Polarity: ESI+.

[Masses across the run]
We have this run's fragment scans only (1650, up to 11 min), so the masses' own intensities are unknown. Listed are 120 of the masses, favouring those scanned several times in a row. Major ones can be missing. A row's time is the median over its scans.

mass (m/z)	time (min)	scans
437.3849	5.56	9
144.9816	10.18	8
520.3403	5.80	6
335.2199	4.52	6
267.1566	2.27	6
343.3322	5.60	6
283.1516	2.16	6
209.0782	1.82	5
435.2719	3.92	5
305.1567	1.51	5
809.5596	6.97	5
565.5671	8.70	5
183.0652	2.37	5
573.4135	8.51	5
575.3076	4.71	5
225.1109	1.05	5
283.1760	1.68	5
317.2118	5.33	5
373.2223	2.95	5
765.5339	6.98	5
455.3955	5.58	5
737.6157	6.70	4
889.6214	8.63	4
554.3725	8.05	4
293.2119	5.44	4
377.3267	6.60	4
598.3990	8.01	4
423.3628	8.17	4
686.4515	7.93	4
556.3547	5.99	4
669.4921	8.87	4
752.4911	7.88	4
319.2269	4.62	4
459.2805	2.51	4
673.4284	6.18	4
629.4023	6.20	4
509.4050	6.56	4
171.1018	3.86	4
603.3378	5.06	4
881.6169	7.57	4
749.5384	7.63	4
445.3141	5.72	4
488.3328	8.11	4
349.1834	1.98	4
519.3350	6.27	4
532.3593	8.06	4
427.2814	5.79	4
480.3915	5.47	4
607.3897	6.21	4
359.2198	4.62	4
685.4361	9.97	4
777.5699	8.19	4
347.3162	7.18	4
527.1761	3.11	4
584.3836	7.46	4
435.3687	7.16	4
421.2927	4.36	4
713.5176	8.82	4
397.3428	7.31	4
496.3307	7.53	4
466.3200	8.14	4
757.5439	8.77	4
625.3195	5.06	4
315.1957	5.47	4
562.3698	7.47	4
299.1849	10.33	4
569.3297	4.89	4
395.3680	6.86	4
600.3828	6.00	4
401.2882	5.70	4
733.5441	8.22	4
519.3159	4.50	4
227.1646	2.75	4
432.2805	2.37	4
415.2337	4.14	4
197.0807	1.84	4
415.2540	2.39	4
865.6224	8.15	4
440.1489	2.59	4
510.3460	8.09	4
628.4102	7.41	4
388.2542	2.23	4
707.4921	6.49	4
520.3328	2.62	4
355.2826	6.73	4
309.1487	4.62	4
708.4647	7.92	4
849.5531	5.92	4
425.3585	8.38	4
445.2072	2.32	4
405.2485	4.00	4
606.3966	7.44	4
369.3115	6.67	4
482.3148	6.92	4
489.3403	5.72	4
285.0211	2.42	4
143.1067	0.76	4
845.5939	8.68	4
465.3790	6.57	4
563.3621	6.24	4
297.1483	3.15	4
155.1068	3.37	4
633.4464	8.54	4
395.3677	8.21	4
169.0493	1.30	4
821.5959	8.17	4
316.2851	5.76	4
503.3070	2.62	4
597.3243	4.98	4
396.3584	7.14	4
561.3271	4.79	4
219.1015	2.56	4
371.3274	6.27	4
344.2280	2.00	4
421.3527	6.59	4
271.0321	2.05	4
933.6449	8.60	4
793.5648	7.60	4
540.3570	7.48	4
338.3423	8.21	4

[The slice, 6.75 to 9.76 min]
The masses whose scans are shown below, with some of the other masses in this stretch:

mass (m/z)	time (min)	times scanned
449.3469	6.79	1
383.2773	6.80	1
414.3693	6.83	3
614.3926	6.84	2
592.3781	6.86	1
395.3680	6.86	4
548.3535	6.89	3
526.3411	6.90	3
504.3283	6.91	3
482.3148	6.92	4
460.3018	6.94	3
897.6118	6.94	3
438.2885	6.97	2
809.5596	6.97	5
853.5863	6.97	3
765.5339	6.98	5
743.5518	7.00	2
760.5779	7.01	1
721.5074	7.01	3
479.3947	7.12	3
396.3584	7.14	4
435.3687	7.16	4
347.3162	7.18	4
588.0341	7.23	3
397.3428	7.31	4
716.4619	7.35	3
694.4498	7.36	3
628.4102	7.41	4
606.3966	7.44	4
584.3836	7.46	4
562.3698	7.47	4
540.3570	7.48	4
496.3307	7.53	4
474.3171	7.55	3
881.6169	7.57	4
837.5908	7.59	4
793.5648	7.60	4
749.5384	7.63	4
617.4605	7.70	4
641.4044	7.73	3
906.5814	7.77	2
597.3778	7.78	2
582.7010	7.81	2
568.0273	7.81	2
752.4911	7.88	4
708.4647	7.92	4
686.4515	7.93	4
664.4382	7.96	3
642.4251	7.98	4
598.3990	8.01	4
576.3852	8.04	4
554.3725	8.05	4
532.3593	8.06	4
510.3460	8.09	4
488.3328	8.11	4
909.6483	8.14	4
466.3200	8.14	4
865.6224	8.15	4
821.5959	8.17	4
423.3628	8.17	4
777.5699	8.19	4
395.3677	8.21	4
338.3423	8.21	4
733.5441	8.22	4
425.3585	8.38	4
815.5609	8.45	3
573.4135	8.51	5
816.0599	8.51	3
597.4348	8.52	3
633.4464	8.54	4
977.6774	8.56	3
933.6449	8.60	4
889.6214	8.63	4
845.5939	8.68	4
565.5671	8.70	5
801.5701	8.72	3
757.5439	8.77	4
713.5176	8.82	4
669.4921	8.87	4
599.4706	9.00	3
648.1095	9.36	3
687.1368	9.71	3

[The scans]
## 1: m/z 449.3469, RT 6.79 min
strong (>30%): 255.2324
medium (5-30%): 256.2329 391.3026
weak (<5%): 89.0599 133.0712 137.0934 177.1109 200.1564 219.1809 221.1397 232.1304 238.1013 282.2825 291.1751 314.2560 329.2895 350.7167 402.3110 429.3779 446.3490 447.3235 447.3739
Ion formula probably C24H49O7+. Estimated probability 0.59.
Peak formulas, by exact mass:
255.2324 C16H31O2+ (C8H18O5 lost)
Structure candidates for C24H48O7 [M+H]+, most likely first:
CCCCCCCCCCCCCC(=O)OCCOCCOCCOCCOCCO, p=0.17
something else, p=0.83

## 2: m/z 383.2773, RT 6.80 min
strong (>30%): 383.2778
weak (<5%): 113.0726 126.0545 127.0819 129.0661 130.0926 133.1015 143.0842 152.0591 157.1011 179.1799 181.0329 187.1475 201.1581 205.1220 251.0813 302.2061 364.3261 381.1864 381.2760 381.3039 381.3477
Small ions: 157.1011 C12H13+, 133.1015 C10H13+, 129.0661 C5H9N2O2+.

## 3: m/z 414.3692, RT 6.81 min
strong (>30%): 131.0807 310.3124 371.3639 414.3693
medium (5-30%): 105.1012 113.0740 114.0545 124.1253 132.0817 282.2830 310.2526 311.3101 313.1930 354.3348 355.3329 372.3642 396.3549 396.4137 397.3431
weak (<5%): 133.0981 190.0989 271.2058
Composition C23H48N3O3+; not identified further. This scan alone may not settle the call. Estimated probability 0.94.
Peak formulas, by exact mass:
105.1012 C4H13N2O+
114.0545 C5H8NO2+
131.0807 C5H11N2O2+
354.3348 C22H44NO2+ (CH4N2O lost)
355.3329 C21H43N2O2+ (C2H5NO lost)
371.3639 C22H47N2O2+ (HNCO lost)
397.3431 C23H45N2O3+ (NH3 lost)
414.3693 C23H48N3O3+ (precursor)
Structure candidates for C23H47N3O3 [M+H]+, most likely first:
N-[2-[carbamoyl(2-hydroxyethyl)amino]ethyl]octadecanamide, CCCCCCCCCCCCCCCCCC(=O)NCCN(CCO)C(N)=O, p=0.11
something else, p=0.89

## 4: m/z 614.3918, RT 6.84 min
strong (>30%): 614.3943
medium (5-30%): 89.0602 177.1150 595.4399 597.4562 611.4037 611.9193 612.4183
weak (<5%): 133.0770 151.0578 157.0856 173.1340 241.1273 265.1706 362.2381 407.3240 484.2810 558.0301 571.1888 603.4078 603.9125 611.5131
Small ions: 157.0856 C8H13O3+, 89.0602 C4H9O2+. Often a marker: 89.0602 (polyethylene glycol unit); isomers are possible.

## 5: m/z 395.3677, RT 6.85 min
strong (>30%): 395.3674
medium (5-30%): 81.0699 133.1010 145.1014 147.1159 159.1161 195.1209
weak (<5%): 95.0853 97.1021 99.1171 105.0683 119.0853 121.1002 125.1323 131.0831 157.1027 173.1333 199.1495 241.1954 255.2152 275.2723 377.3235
Ion formula probably C29H47+. Estimated probability 0.88. Class: Steroids and steroid derivatives.
Peak formulas, by exact mass:
81.0699 C6H9+
95.0853 C7H11+
99.1171 C7H15+
119.0853 C9H11+
121.1002 C9H13+
125.1323 C9H17+
133.1010 C10H13+
145.1014 C11H13+
147.1159 C11H15+
159.1161 C12H15+
241.1954 C18H25+ (C11H22 lost)
275.2723 C20H35+ (C9H12 lost)
395.3674 C29H47+ (precursor)
Structure candidates, most likely first:
Ikshusterol, CCC(CCC(C)C1CCC2C3C(O)C=C4CC(O)CCC4(C)C3CCC12C)C(C)C as [M+H-2H2O]+, p=0.19
Stigmast-4-ene-3,6-diol, CCC(CCC(C)C1CCC2C3CC(O)C4=CC(O)CCC4(C)C3CCC12C)C(C)C as [M+H-2H2O]+, p=0.04
CCC(CCC(C)C1CCC2C3C=CC4=CC=CCC4(C)C3CCC12C)C(C)C as [M+H]+, p=0.04
something else, p=0.73

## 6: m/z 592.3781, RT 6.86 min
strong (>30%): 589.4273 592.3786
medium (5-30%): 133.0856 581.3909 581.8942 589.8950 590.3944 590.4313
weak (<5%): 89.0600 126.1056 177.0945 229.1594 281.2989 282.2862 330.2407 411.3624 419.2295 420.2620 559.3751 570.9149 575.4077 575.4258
Small ions: 133.0856 C6H13O3+, 89.0600 C4H9O2+. Often a marker: 133.0856 (polyethylene glycol unit); isomers are possible.

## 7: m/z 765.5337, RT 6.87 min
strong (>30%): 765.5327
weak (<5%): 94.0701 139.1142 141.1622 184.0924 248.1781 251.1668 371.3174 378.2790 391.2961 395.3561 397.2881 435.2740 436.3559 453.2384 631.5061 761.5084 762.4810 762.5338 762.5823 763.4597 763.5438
Ion formula probably C38H78NaO13+. This ion alone may not settle the call.

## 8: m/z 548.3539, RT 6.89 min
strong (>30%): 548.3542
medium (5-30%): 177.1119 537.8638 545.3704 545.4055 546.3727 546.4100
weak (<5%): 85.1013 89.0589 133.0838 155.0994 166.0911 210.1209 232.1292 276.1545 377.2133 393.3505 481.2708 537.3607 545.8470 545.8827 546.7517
Small ions: 89.0589 C4H9O2+, 85.1013 C6H13+.

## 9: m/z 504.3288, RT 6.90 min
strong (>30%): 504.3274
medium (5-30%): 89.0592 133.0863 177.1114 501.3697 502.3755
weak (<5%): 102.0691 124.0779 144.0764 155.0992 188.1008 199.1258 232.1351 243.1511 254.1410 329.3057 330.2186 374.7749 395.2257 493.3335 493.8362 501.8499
Small ions: 144.0764 C5H10N3O2+, 133.0863 C6H13O3+, 89.0592 C4H9O2+. Often a marker: 133.0863 (polyethylene glycol unit), 89.0592 (polyethylene glycol unit); isomers are possible.

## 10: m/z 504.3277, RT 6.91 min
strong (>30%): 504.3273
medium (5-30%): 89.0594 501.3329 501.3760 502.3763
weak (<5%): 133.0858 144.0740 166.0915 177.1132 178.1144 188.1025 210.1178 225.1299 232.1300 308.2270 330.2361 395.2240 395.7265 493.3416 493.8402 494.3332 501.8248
Small ions: 133.0858 C6H13O3+, 89.0594 C4H9O2+. Often a marker: 133.0858 (polyethylene glycol unit), 89.0594 (polyethylene glycol unit); isomers are possible.

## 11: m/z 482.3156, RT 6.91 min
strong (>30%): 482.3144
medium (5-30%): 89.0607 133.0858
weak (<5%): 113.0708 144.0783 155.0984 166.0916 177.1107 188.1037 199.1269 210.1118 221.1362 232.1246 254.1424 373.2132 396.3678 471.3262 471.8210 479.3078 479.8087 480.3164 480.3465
Small ions: 133.0858 C6H13O3+, 113.0708 C5H9N2O+. Often a marker: 133.0858 (polyethylene glycol unit); isomers are possible.

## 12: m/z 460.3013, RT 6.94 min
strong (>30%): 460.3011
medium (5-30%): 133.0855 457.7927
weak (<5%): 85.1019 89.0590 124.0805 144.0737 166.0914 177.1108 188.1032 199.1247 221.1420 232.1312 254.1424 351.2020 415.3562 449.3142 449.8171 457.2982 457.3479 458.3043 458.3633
Small ions: 133.0855 C6H13O3+, 89.0590 C4H9O2+. Often a marker: 133.0855 (polyethylene glycol unit), 89.0590 (polyethylene glycol unit); isomers are possible.

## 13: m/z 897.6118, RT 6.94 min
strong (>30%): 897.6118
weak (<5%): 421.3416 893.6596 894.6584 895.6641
Ion formula probably C44H90NaO16+. This ion alone may not settle the call.

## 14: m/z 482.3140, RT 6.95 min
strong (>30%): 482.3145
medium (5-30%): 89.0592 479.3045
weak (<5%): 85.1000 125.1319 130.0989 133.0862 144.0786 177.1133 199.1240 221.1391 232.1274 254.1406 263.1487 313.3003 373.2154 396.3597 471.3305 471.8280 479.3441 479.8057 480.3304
Small ions: 133.0862 C6H13O3+, 125.1319 C9H17+, 89.0592 C4H9O2+. Often a marker: 133.0862 (polyethylene glycol unit), 89.0592 (polyethylene glycol unit); isomers are possible.

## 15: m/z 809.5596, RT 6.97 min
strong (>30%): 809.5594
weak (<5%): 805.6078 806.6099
Ion formula probably C40H82NaO14+. This ion alone may not settle the call.

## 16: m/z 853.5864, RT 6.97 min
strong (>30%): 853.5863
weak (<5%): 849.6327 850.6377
Ion formula probably C42H86NaO15+. This ion alone may not settle the call.

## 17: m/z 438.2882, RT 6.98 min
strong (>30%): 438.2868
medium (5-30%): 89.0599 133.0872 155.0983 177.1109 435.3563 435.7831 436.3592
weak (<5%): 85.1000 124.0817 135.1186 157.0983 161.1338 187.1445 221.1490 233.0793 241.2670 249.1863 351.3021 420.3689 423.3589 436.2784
Small ions: 89.0599 C4H9O2+. Often a marker: 89.0599 (polyethylene glycol unit); isomers are possible.

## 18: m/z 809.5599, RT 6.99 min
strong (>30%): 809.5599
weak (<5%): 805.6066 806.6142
Ion formula probably C40H82NaO14+. This ion alone may not settle the call.

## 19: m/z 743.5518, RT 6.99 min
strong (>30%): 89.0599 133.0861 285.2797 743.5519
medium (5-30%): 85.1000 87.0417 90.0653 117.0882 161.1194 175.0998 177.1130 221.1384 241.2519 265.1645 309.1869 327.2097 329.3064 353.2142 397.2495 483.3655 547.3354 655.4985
Ion formula probably C38H79O13+. This scan alone may not settle the call. Estimated probability 0.80.
Peak formulas, by exact mass:
89.0599 C4H9O2+
133.0861 C6H13O3+
221.1384 C10H21O5+
241.2519 C16H33O+
265.1645 C12H25O6+
327.2097 C25H27+
655.4985 C34H71O11+ (C4H8O2 lost)
743.5519 C38H79O13+ (precursor)
Structure candidates for C38H78O13 [M+H]+, most likely first:
CCCCCCCCCCCCCCOCCOCCOCCOCCOCCOCCOCCOCCOCCOCCOCCOCCO, p=0.14
something else, p=0.86

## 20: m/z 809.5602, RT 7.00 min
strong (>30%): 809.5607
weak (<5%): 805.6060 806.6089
Ion formula probably C40H82NaO14+. This ion alone may not settle the call.

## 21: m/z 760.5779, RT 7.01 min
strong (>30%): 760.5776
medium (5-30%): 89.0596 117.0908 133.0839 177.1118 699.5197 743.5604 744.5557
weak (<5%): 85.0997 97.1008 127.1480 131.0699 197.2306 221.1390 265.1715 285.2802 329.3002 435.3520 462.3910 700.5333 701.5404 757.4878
Ion formula probably C38H82NO13+. This scan alone may not settle the call.

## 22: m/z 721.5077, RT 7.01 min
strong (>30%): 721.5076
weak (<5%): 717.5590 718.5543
Composition C36H74NaO12+; not identified further. This ion alone may not settle the call.

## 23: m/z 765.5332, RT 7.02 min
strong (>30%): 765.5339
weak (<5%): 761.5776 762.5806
Ion formula probably C38H78NaO13+. This ion alone may not settle the call.

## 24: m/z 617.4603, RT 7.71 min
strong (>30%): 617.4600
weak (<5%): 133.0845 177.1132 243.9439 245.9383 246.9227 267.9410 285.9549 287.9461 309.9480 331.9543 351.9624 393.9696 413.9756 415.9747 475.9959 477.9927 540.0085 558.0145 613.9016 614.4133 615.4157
Ion formula probably C32H66NaO9+. This ion alone may not settle the call.

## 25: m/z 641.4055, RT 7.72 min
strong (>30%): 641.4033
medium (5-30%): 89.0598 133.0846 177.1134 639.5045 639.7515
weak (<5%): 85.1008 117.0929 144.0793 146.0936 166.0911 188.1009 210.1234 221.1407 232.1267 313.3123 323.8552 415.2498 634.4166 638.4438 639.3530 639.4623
Ion formula probably C36H58NaO8+. This scan alone may not settle the call.

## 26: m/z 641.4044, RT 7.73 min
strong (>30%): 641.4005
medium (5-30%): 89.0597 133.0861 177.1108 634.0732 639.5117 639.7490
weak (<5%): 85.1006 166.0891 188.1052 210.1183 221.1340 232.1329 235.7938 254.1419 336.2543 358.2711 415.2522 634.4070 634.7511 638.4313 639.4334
Ion formula probably C36H58NaO8+. This scan alone may not settle the call.

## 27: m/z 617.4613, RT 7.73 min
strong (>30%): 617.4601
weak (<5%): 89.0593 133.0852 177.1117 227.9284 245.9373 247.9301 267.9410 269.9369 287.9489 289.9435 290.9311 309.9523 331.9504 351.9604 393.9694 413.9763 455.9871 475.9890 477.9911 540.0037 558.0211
Ion formula probably C32H66NaO9+. This ion alone may not settle the call.

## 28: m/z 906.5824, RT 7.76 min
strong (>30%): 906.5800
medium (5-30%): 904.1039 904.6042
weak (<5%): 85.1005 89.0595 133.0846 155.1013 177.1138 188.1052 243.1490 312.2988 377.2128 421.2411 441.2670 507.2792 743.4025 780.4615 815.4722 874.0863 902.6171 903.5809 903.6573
Small ions: 89.0595 C4H9O2+, 85.1005 C6H13+. Often a marker: 89.0595 (polyethylene glycol unit); isomers are possible.

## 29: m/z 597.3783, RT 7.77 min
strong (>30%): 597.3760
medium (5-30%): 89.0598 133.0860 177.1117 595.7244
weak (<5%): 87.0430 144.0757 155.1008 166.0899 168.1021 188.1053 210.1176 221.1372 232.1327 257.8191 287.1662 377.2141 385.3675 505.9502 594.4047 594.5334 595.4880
Small ions: 168.1021 C9H14NO2+, 133.0860 C6H13O3+, 89.0598 C4H9O2+. Often a marker: 133.0860 (polyethylene glycol unit), 89.0598 (polyethylene glycol unit); isomers are possible.

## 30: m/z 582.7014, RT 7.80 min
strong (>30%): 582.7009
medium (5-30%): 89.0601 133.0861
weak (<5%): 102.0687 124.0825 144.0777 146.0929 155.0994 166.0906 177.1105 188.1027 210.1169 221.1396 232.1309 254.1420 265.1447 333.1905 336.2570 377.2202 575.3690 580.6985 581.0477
Small ions: 133.0861 C6H13O3+, 89.0601 C4H9O2+. Often a marker: 133.0861 (polyethylene glycol unit), 89.0601 (polyethylene glycol unit); isomers are possible.

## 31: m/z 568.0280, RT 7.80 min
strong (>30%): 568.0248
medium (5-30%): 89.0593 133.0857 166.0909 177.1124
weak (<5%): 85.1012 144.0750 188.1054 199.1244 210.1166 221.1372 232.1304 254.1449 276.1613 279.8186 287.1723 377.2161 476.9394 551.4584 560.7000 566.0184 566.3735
Small ions: 133.0857 C6H13O3+, 89.0593 C4H9O2+, 85.1012 C6H13+. Often a marker: 133.0857 (polyethylene glycol unit), 89.0593 (polyethylene glycol unit); isomers are possible.

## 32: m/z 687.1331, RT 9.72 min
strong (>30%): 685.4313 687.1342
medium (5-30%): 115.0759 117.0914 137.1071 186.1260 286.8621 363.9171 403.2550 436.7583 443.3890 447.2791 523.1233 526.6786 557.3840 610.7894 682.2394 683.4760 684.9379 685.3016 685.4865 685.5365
Small ions: 137.1071 C8H13N2+, 117.0914 C6H13O2+, 115.0759 C6H11O2+.

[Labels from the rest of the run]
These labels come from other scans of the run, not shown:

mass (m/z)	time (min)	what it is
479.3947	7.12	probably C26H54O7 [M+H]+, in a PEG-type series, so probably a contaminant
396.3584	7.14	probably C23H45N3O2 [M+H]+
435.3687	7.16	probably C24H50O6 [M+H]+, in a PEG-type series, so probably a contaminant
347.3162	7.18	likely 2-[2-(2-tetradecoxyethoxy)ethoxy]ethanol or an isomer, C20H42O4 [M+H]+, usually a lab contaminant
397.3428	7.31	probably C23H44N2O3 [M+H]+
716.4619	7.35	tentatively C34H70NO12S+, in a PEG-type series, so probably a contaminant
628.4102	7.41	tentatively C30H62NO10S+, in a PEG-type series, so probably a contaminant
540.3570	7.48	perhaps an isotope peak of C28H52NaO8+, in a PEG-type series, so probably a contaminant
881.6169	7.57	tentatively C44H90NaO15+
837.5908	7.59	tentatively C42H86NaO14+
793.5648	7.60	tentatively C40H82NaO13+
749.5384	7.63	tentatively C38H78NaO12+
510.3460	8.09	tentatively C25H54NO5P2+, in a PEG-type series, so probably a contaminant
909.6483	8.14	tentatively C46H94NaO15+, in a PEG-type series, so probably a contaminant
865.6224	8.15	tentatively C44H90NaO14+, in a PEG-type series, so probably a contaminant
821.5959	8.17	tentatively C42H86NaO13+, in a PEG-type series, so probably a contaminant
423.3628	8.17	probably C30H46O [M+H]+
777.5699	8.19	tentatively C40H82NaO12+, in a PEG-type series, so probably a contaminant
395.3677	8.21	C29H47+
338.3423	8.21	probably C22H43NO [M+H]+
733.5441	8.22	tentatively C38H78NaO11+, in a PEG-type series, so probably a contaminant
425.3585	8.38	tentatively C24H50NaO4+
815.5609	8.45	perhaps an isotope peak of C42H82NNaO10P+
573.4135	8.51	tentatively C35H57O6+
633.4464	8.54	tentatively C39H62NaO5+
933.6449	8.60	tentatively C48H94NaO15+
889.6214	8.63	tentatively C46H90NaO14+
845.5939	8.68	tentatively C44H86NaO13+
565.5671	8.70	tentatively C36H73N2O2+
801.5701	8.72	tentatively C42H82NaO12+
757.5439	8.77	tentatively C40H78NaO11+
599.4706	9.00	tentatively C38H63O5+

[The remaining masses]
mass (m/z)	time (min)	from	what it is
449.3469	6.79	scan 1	tentatively C24H49O7+
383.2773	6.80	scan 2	unlabelled
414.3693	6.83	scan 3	probably C23H48N3O3+
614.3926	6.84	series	likely a PEG-type polymer or detergent, in a series 44.026 Da apart in neutral mass
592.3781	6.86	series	likely a PEG-type polymer or detergent, in a series 44.026 Da apart in neutral mass
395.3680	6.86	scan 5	tentatively C29H47+
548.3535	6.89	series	likely a PEG-type polymer or detergent, in a series 44.026 Da apart in neutral mass
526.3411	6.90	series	likely a PEG-type polymer or detergent, in a series 44.026 Da apart in neutral mass
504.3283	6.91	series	likely a PEG-type polymer or detergent, in a series 44.026 Da apart in neutral mass
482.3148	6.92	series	likely a PEG-type polymer or detergent, in a series 44.026 Da apart in neutral mass
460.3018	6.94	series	likely a PEG-type polymer or detergent, in a series 44.026 Da apart in neutral mass
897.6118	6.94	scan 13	tentatively C44H90NaO16+
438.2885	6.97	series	likely a PEG-type polymer or detergent, in a series 44.026 Da apart in neutral mass
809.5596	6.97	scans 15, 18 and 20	tentatively C40H82NaO14+
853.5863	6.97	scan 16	tentatively C42H86NaO15+
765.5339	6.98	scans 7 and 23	tentatively C38H78NaO13+
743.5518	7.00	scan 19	tentatively C38H79O13+, in a PEG-type series, so probably a contaminant
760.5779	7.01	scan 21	tentatively C38H82NO13+
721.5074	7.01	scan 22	probably C36H74NaO12+
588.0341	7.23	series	likely a PEG-type polymer or detergent, in a series 44.026 Da apart in neutral mass
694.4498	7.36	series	likely a PEG-type polymer or detergent, in a series 44.026 Da apart in neutral mass
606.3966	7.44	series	likely a PEG-type polymer or detergent, in a series 44.026 Da apart in neutral mass
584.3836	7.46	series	likely a PEG-type polymer or detergent, in a series 44.026 Da apart in neutral mass
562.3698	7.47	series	likely a PEG-type polymer or detergent, in a series 44.026 Da apart in neutral mass
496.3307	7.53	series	likely a PEG-type polymer or detergent, in a series 44.026 Da apart in neutral mass
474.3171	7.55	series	likely a PEG-type polymer or detergent, in a series 44.026 Da apart in neutral mass
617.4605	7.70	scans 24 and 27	tentatively C32H66NaO9+
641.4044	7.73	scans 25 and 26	tentatively C36H58NaO8+
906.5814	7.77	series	likely a PEG-type polymer or detergent, in a series 44.026 Da apart in neutral mass
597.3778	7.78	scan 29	unlabelled
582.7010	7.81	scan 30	unlabelled
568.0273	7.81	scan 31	unlabelled
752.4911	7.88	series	likely a PEG-type polymer or detergent, in a series 44.026 Da apart in neutral mass
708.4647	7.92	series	likely a PEG-type polymer or detergent, in a series 44.026 Da apart in neutral mass
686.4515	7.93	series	likely a PEG-type polymer or detergent, in a series 44.026 Da apart in neutral mass
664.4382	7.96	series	likely a PEG-type polymer or detergent, in a series 44.026 Da apart in neutral mass
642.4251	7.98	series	likely a PEG-type polymer or detergent, in a series 44.026 Da apart in neutral mass
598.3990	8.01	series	likely a PEG-type polymer or detergent, in a series 44.026 Da apart in neutral mass
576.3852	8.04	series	likely a PEG-type polymer or detergent, in a series 44.026 Da apart in neutral mass
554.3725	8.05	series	likely a PEG-type polymer or detergent, in a series 44.026 Da apart in neutral mass
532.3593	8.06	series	likely a PEG-type polymer or detergent, in a series 44.026 Da apart in neutral mass
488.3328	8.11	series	likely a PEG-type polymer or detergent, in a series 44.026 Da apart in neutral mass
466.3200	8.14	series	likely a PEG-type polymer or detergent, in a series 44.026 Da apart in neutral mass
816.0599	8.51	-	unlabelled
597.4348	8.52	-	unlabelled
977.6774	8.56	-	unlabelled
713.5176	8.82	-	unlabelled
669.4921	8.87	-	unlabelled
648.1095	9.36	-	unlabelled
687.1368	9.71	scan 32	unlabelled